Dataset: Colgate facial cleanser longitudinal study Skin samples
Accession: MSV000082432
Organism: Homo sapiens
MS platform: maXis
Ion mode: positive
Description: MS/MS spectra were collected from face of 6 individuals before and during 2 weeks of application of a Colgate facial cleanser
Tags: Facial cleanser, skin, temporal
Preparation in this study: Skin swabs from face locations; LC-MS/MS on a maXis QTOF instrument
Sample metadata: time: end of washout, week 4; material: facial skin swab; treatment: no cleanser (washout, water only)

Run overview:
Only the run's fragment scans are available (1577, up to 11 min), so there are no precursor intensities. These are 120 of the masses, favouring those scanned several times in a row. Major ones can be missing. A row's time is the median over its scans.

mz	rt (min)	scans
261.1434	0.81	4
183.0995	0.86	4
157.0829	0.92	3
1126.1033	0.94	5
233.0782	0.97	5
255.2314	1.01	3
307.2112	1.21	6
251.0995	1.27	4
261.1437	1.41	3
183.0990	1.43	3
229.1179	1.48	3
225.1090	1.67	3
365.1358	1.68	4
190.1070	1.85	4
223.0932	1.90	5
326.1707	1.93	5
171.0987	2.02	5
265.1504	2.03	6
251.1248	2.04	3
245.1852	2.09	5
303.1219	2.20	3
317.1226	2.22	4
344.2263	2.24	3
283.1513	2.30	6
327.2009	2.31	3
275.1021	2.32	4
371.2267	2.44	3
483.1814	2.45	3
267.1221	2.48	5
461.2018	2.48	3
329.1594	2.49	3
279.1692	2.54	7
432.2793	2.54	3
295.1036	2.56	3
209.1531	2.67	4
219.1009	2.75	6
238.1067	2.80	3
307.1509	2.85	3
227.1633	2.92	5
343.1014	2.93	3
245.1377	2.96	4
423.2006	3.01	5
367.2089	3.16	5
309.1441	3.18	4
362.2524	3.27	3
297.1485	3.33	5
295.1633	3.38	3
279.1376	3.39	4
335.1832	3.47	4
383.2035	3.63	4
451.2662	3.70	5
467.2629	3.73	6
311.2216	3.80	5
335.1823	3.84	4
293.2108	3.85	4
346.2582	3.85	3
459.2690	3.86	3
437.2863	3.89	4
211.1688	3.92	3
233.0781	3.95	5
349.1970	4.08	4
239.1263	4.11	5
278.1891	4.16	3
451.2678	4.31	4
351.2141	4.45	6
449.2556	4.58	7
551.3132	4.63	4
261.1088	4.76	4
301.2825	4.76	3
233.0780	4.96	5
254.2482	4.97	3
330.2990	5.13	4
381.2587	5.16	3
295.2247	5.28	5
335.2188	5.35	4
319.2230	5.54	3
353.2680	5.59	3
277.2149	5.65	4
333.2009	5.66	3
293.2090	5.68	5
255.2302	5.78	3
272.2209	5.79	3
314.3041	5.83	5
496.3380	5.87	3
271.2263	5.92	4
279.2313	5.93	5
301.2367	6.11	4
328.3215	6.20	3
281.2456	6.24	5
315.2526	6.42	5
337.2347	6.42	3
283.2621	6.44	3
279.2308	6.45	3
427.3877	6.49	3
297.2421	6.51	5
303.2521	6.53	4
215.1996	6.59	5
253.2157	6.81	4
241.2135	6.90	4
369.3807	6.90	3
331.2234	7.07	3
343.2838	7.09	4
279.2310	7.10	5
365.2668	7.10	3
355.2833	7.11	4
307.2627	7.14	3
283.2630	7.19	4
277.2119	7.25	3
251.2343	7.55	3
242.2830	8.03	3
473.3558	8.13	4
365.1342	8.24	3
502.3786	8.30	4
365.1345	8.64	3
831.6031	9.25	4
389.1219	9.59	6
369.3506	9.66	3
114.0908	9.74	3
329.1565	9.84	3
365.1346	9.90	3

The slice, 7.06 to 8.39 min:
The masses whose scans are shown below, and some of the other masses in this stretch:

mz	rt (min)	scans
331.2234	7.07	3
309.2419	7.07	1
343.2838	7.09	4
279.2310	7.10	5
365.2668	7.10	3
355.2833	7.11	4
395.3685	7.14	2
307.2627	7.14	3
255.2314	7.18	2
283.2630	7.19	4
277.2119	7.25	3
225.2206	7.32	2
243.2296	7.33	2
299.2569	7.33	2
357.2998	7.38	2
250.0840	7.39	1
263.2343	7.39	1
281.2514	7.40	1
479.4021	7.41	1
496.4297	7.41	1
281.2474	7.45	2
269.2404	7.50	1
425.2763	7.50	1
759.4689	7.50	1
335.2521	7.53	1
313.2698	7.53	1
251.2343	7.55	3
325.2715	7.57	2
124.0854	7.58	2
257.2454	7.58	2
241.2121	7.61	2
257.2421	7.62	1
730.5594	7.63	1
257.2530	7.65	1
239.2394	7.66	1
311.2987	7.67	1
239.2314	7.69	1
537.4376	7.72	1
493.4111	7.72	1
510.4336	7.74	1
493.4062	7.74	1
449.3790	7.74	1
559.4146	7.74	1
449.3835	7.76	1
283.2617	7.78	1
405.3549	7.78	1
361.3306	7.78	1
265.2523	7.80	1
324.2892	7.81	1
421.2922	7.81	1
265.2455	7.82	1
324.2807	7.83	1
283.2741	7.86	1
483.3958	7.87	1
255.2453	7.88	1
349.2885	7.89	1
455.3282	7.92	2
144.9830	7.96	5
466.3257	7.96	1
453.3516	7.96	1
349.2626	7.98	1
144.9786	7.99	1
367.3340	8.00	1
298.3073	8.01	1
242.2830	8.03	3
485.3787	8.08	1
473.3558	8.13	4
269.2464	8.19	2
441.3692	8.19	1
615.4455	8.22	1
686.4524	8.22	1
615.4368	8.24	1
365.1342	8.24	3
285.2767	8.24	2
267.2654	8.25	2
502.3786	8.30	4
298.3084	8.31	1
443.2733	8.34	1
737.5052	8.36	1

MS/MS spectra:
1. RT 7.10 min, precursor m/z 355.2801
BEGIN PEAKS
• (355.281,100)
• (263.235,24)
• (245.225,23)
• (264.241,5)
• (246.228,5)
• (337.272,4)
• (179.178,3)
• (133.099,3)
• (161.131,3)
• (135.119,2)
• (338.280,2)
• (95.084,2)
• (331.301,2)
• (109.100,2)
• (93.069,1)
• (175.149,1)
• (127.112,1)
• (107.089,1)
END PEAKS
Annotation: The ion is C21H39O4+. Confidence 1.00.
Assigned peaks: 355.281 = precursor; 337.272 = C21H37O3+ (H2O lost); 263.235 = C18H31O+ (C3H8O3 lost); 245.225 = C18H29+; 179.178 = C13H23+ (C8H16O4 lost); 161.131 = C12H17+; 127.112 = C8H15O+; 109.100 = C8H13+; 93.069 = C7H9+

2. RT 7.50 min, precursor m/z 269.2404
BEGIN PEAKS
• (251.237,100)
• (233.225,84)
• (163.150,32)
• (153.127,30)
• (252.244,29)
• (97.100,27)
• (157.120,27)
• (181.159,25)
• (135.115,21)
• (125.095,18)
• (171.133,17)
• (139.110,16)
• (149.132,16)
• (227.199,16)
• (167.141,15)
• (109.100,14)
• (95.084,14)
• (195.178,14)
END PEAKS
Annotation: Unknown.

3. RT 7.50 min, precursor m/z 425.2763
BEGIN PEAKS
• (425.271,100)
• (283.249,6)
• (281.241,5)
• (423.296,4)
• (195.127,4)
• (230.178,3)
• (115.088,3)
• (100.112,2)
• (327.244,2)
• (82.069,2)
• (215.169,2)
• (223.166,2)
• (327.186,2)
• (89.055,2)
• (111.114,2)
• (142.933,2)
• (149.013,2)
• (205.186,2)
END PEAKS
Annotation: Fragments with one fitting formula: 100.112 C6H14N+.

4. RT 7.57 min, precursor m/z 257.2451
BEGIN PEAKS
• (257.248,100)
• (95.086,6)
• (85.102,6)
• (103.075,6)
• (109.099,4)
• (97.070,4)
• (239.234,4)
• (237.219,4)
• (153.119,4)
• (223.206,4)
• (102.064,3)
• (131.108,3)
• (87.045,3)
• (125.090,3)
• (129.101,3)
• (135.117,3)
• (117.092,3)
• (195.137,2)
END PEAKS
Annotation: Losses from the precursor: H2O to 239.234.

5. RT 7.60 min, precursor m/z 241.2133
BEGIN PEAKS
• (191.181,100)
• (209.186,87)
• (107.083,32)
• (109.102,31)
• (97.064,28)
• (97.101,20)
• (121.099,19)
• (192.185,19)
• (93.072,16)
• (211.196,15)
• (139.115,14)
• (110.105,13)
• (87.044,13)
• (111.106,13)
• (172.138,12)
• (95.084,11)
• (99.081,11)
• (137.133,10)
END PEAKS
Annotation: Losses from the precursor: CH4O to 209.186.

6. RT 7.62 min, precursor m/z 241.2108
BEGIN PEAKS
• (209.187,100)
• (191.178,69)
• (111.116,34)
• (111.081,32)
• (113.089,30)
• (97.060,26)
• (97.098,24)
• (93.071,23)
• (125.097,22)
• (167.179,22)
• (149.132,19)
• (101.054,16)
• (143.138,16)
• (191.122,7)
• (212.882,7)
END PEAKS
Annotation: No confident match or formula.

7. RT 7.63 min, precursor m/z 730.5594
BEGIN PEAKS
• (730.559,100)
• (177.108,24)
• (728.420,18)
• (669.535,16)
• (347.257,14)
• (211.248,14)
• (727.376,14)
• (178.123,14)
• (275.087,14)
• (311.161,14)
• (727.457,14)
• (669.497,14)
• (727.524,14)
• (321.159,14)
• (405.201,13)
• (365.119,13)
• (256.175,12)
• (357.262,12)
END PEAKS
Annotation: Ion formula probably C37H80NO12+. This scan alone may not settle the call.

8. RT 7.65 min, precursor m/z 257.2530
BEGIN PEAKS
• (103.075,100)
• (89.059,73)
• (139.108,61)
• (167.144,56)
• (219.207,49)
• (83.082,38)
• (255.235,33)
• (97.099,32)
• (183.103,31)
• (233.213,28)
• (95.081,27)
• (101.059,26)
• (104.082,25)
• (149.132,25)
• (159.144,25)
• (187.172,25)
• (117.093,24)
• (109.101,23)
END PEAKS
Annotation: No annotation.

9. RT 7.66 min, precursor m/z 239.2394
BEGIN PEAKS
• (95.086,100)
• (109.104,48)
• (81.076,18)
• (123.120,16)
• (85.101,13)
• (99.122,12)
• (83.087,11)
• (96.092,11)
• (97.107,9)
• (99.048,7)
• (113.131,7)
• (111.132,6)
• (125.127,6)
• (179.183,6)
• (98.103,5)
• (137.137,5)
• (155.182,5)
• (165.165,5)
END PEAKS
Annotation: Unknown.

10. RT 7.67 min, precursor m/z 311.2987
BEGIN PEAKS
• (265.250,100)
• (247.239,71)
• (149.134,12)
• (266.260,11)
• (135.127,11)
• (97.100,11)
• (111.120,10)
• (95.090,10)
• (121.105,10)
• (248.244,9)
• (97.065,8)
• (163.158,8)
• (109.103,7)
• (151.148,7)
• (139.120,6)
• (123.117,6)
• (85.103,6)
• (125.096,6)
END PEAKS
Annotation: Fragments with one fitting formula: 97.100 C7H13+.

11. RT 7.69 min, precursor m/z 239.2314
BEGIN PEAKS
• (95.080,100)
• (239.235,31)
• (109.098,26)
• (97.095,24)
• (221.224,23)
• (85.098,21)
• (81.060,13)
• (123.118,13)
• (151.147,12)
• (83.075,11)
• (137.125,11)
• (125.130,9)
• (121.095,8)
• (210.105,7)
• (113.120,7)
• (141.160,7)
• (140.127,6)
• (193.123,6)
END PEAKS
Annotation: Unassigned.

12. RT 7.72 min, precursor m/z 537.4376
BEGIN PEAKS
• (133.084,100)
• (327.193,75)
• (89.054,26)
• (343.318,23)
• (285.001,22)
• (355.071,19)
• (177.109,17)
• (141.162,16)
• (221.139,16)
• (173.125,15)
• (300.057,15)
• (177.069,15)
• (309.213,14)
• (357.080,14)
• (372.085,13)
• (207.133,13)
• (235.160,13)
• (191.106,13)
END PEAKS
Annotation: The ion is C29H61O8+. This scan alone may not settle the call.

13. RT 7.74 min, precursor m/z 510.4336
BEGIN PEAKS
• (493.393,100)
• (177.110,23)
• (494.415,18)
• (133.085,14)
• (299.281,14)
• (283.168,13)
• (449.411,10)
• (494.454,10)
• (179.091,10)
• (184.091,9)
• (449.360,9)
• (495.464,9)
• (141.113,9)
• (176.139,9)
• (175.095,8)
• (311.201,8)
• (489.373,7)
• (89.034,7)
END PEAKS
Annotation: Ion formula probably C27H60NO7+. This scan alone may not settle the call.

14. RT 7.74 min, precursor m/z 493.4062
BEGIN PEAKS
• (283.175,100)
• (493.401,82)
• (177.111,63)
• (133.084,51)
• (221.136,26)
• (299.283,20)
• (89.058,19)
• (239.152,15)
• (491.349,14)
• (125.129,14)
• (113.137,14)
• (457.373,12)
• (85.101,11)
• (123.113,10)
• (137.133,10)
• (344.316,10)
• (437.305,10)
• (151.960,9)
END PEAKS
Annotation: Fragments with one fitting formula: 137.133 C10H17+, 89.058 C4H9O2+, 85.101 C6H13+. Possible markers: 89.058 (polyethylene glycol unit). Tentative formulas, best first: C27H57O7+, score 0.12.

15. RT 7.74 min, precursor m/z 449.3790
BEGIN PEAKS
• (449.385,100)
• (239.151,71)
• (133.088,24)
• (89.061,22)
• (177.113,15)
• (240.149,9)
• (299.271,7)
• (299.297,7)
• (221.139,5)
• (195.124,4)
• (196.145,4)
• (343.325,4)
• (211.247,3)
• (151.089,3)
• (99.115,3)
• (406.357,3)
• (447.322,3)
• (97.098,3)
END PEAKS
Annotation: The ion is C25H53O6+. This scan alone may not settle the call.

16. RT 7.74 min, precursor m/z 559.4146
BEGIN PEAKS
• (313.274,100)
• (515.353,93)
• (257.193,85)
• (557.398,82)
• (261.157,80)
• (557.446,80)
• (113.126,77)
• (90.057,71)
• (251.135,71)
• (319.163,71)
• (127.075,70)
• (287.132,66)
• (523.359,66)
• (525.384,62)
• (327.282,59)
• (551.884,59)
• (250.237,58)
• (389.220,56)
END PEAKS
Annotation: Ion formula probably C29H60NaO8+. This ion alone may not settle the call.

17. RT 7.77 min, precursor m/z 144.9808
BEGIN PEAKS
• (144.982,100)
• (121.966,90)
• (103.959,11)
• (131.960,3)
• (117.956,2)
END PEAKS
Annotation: Reads as inorganic or metal-containing ion. Confidence 0.80.

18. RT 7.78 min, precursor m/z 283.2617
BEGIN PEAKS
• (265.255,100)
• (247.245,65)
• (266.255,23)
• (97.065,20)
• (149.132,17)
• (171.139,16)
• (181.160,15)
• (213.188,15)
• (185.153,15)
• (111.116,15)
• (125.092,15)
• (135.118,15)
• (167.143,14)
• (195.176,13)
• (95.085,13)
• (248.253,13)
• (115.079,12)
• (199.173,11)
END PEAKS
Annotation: The ion is C18H35O2+. This scan alone may not settle the call.

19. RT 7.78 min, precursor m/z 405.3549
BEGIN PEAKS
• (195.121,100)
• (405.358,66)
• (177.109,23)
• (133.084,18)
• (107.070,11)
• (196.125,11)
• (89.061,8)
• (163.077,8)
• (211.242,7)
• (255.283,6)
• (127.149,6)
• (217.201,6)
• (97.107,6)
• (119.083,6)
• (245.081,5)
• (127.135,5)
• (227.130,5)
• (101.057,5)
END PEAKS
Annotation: Tentatively 2-[2-[2-(2-pentadecoxyethoxy)ethoxy]ethoxy]ethanol, CCCCCCCCCCCCCCCOCCOCCOCCOCCO or a related isomer (C23H48O5, [M+H]+). Confidence 0.58. Class: Organooxygen compounds. This scan alone may not settle the call.
Assigned peaks: 405.358 = precursor; 211.242 = C15H31+ (C8H18O5 lost); 195.121 = C8H19O5+; 127.149 = C9H19+; 107.070 = C4H11O3+

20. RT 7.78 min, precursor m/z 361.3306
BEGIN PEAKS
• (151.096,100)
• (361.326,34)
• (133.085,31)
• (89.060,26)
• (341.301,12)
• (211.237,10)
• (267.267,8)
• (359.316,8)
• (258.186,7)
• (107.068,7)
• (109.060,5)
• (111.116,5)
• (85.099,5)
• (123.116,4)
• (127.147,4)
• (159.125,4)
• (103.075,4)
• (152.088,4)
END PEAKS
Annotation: Tentatively 2-[2-(2-pentadecoxyethoxy)ethoxy]ethanol, CCCCCCCCCCCCCCCOCCOCCOCCO or a related isomer (C21H44O4, [M+H]+). Confidence 0.63. Class: Organooxygen compounds.
Assigned peaks: 361.326 = precursor; 267.267 = C18H35O+; 151.096 = C6H15O4+; 127.147 = C9H19+; 123.116 = C9H15+; 111.116 = C8H15+; 103.075 = C5H11O2+

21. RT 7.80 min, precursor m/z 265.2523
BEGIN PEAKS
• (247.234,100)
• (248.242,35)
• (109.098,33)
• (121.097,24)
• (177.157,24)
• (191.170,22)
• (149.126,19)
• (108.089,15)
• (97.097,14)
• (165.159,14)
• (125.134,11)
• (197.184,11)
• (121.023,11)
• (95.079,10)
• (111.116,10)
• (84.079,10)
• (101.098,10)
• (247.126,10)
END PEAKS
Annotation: Fragments with one fitting formula: 111.116 C8H15+.

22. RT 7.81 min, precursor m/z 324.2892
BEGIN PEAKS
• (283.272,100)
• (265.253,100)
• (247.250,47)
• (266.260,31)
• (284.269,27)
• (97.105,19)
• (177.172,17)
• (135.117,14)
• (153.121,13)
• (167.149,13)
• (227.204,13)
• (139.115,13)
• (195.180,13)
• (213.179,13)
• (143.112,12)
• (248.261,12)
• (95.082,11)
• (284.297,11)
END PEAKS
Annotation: The ion is C20H38NO2+. Some main peaks are unassigned, so the spectrum may be mixed.

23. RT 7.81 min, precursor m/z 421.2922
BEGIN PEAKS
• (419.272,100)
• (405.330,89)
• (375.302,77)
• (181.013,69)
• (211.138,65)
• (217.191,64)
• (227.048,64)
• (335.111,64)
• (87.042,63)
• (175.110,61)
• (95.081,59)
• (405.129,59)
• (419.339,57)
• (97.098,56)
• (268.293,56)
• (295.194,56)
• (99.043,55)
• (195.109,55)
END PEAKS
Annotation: The ion is C23H42NaO5+. This ion alone may not settle the call. Some main peaks are unassigned, so the spectrum may be mixed.

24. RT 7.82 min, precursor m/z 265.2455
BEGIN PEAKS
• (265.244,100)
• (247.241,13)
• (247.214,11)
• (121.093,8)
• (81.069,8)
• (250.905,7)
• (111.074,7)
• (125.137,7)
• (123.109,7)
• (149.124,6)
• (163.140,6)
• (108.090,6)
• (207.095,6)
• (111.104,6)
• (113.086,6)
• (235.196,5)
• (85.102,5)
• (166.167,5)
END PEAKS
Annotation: No confident match or formula.

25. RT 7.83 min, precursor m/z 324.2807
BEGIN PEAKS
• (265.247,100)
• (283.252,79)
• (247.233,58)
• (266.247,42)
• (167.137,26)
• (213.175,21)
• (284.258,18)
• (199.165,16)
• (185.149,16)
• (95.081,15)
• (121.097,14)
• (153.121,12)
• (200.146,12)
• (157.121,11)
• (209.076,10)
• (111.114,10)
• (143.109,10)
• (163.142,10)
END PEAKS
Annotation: Unassigned.

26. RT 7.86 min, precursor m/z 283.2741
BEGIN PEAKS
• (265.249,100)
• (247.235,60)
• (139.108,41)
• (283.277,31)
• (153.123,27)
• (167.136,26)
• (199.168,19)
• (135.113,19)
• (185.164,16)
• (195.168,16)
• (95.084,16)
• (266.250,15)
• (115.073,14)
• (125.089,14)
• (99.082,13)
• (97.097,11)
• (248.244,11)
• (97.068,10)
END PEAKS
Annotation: No annotation.

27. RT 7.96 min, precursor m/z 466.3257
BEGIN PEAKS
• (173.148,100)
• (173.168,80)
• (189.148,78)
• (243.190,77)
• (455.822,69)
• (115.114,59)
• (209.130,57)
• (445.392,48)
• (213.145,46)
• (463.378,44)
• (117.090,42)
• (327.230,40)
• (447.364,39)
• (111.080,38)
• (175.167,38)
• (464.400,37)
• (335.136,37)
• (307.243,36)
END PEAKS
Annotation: Ion formula probably C28H45NNaO3+. This ion alone may not settle the call.

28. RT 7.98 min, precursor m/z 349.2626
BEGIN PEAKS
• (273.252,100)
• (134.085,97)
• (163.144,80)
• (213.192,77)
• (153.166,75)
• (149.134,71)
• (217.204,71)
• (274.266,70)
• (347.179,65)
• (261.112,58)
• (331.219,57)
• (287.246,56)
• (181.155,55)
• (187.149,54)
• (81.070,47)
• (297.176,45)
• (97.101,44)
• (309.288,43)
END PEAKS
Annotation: Fragments with one fitting formula: 97.101 C7H13+, 81.070 C6H9+.

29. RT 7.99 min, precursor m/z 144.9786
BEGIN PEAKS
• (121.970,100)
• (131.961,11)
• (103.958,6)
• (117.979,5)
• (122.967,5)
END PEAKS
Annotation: Reads as inorganic or metal-containing ion. Confidence 0.80.

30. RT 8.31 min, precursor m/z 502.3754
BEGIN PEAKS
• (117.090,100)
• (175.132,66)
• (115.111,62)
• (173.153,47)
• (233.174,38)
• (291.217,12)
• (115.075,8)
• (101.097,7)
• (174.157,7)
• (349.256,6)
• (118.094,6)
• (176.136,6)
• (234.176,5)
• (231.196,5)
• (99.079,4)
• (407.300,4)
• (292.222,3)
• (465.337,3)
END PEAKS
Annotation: Fragments with one fitting formula: 101.097 C6H13O+. Tentative formulas, best first: C27H52NO7+, score 0.34.

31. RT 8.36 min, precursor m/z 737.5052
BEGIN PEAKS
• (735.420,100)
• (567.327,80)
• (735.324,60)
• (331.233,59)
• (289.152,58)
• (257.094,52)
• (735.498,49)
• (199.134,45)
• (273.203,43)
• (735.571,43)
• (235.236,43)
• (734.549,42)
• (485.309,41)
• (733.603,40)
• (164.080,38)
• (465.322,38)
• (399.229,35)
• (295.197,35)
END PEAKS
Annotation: Ion formula probably C36H74NaO13+. This ion alone may not settle the call. Some main peaks are unassigned, so the spectrum may be mixed.

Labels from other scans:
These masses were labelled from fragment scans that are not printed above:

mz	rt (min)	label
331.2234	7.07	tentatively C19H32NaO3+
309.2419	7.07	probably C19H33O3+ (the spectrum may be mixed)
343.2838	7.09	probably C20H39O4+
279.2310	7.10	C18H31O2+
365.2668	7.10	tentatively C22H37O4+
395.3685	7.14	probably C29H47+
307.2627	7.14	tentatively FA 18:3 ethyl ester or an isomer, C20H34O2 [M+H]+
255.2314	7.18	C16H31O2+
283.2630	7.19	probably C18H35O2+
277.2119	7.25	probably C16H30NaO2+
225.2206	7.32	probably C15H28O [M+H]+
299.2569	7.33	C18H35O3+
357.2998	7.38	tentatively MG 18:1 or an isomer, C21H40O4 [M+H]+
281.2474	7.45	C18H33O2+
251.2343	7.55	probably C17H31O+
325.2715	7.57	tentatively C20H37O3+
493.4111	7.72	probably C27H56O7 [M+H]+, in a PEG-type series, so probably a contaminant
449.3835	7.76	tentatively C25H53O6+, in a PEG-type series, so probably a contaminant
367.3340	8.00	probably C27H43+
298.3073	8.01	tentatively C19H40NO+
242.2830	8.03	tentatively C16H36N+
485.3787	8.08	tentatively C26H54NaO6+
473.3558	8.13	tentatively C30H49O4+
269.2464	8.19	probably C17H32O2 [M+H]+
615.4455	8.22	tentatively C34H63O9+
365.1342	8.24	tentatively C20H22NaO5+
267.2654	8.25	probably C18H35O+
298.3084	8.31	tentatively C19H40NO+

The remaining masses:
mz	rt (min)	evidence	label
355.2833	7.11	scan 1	C21H39O4+, in a PEG-type series, so probably a contaminant
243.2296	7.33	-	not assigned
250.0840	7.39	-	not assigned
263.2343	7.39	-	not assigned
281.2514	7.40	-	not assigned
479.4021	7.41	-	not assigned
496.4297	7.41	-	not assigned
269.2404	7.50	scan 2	not assigned
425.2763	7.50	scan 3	not assigned
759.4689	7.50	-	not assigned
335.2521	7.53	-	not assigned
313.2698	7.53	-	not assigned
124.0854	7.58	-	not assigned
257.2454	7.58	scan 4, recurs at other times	not assigned (perhaps background, or a peak's tail)
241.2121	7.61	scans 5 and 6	not assigned
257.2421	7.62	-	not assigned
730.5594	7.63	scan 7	tentatively C37H80NO12+
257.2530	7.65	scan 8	not assigned
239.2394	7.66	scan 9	not assigned
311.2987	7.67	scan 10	not assigned
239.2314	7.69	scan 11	not assigned
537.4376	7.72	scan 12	probably C29H61O8+, in a PEG-type series, so probably a contaminant
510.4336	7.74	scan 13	tentatively C27H60NO7+
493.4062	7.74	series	probably a PEG-type polymer or detergent, one of a series with steps of C2H4O
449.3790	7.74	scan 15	probably C25H53O6+, in a PEG-type series, so probably a contaminant
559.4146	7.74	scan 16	tentatively C29H60NaO8+
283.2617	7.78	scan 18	probably C18H35O2+
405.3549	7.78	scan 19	tentatively 2-[2-[2-(2-pentadecoxyethoxy)ethoxy]ethoxy]ethanol or an isomer, C23H48O5 [M+H]+, usually a lab contaminant
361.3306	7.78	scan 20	tentatively 2-[2-(2-pentadecoxyethoxy)ethoxy]ethanol or an isomer, C21H44O4 [M+H]+, usually a lab contaminant
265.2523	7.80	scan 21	not assigned
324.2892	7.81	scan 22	probably C20H38NO2+ (the spectrum may be mixed)
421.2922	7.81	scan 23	probably C23H42NaO5+ (the spectrum may be mixed)
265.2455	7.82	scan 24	not assigned
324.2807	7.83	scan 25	not assigned
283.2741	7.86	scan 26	not assigned
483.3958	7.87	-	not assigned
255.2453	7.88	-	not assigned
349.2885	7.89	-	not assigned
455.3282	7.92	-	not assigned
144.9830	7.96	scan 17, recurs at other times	probably an inorganic or metal-containing ion (perhaps background, or a peak's tail)
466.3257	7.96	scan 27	tentatively C28H45NNaO3+
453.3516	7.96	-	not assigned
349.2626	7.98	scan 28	not assigned
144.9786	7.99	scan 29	probably an inorganic or metal-containing ion
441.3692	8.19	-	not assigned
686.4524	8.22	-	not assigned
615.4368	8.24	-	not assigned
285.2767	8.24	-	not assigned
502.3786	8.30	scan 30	not assigned
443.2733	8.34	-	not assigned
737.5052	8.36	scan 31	tentatively C36H74NaO13+ (the spectrum may be mixed)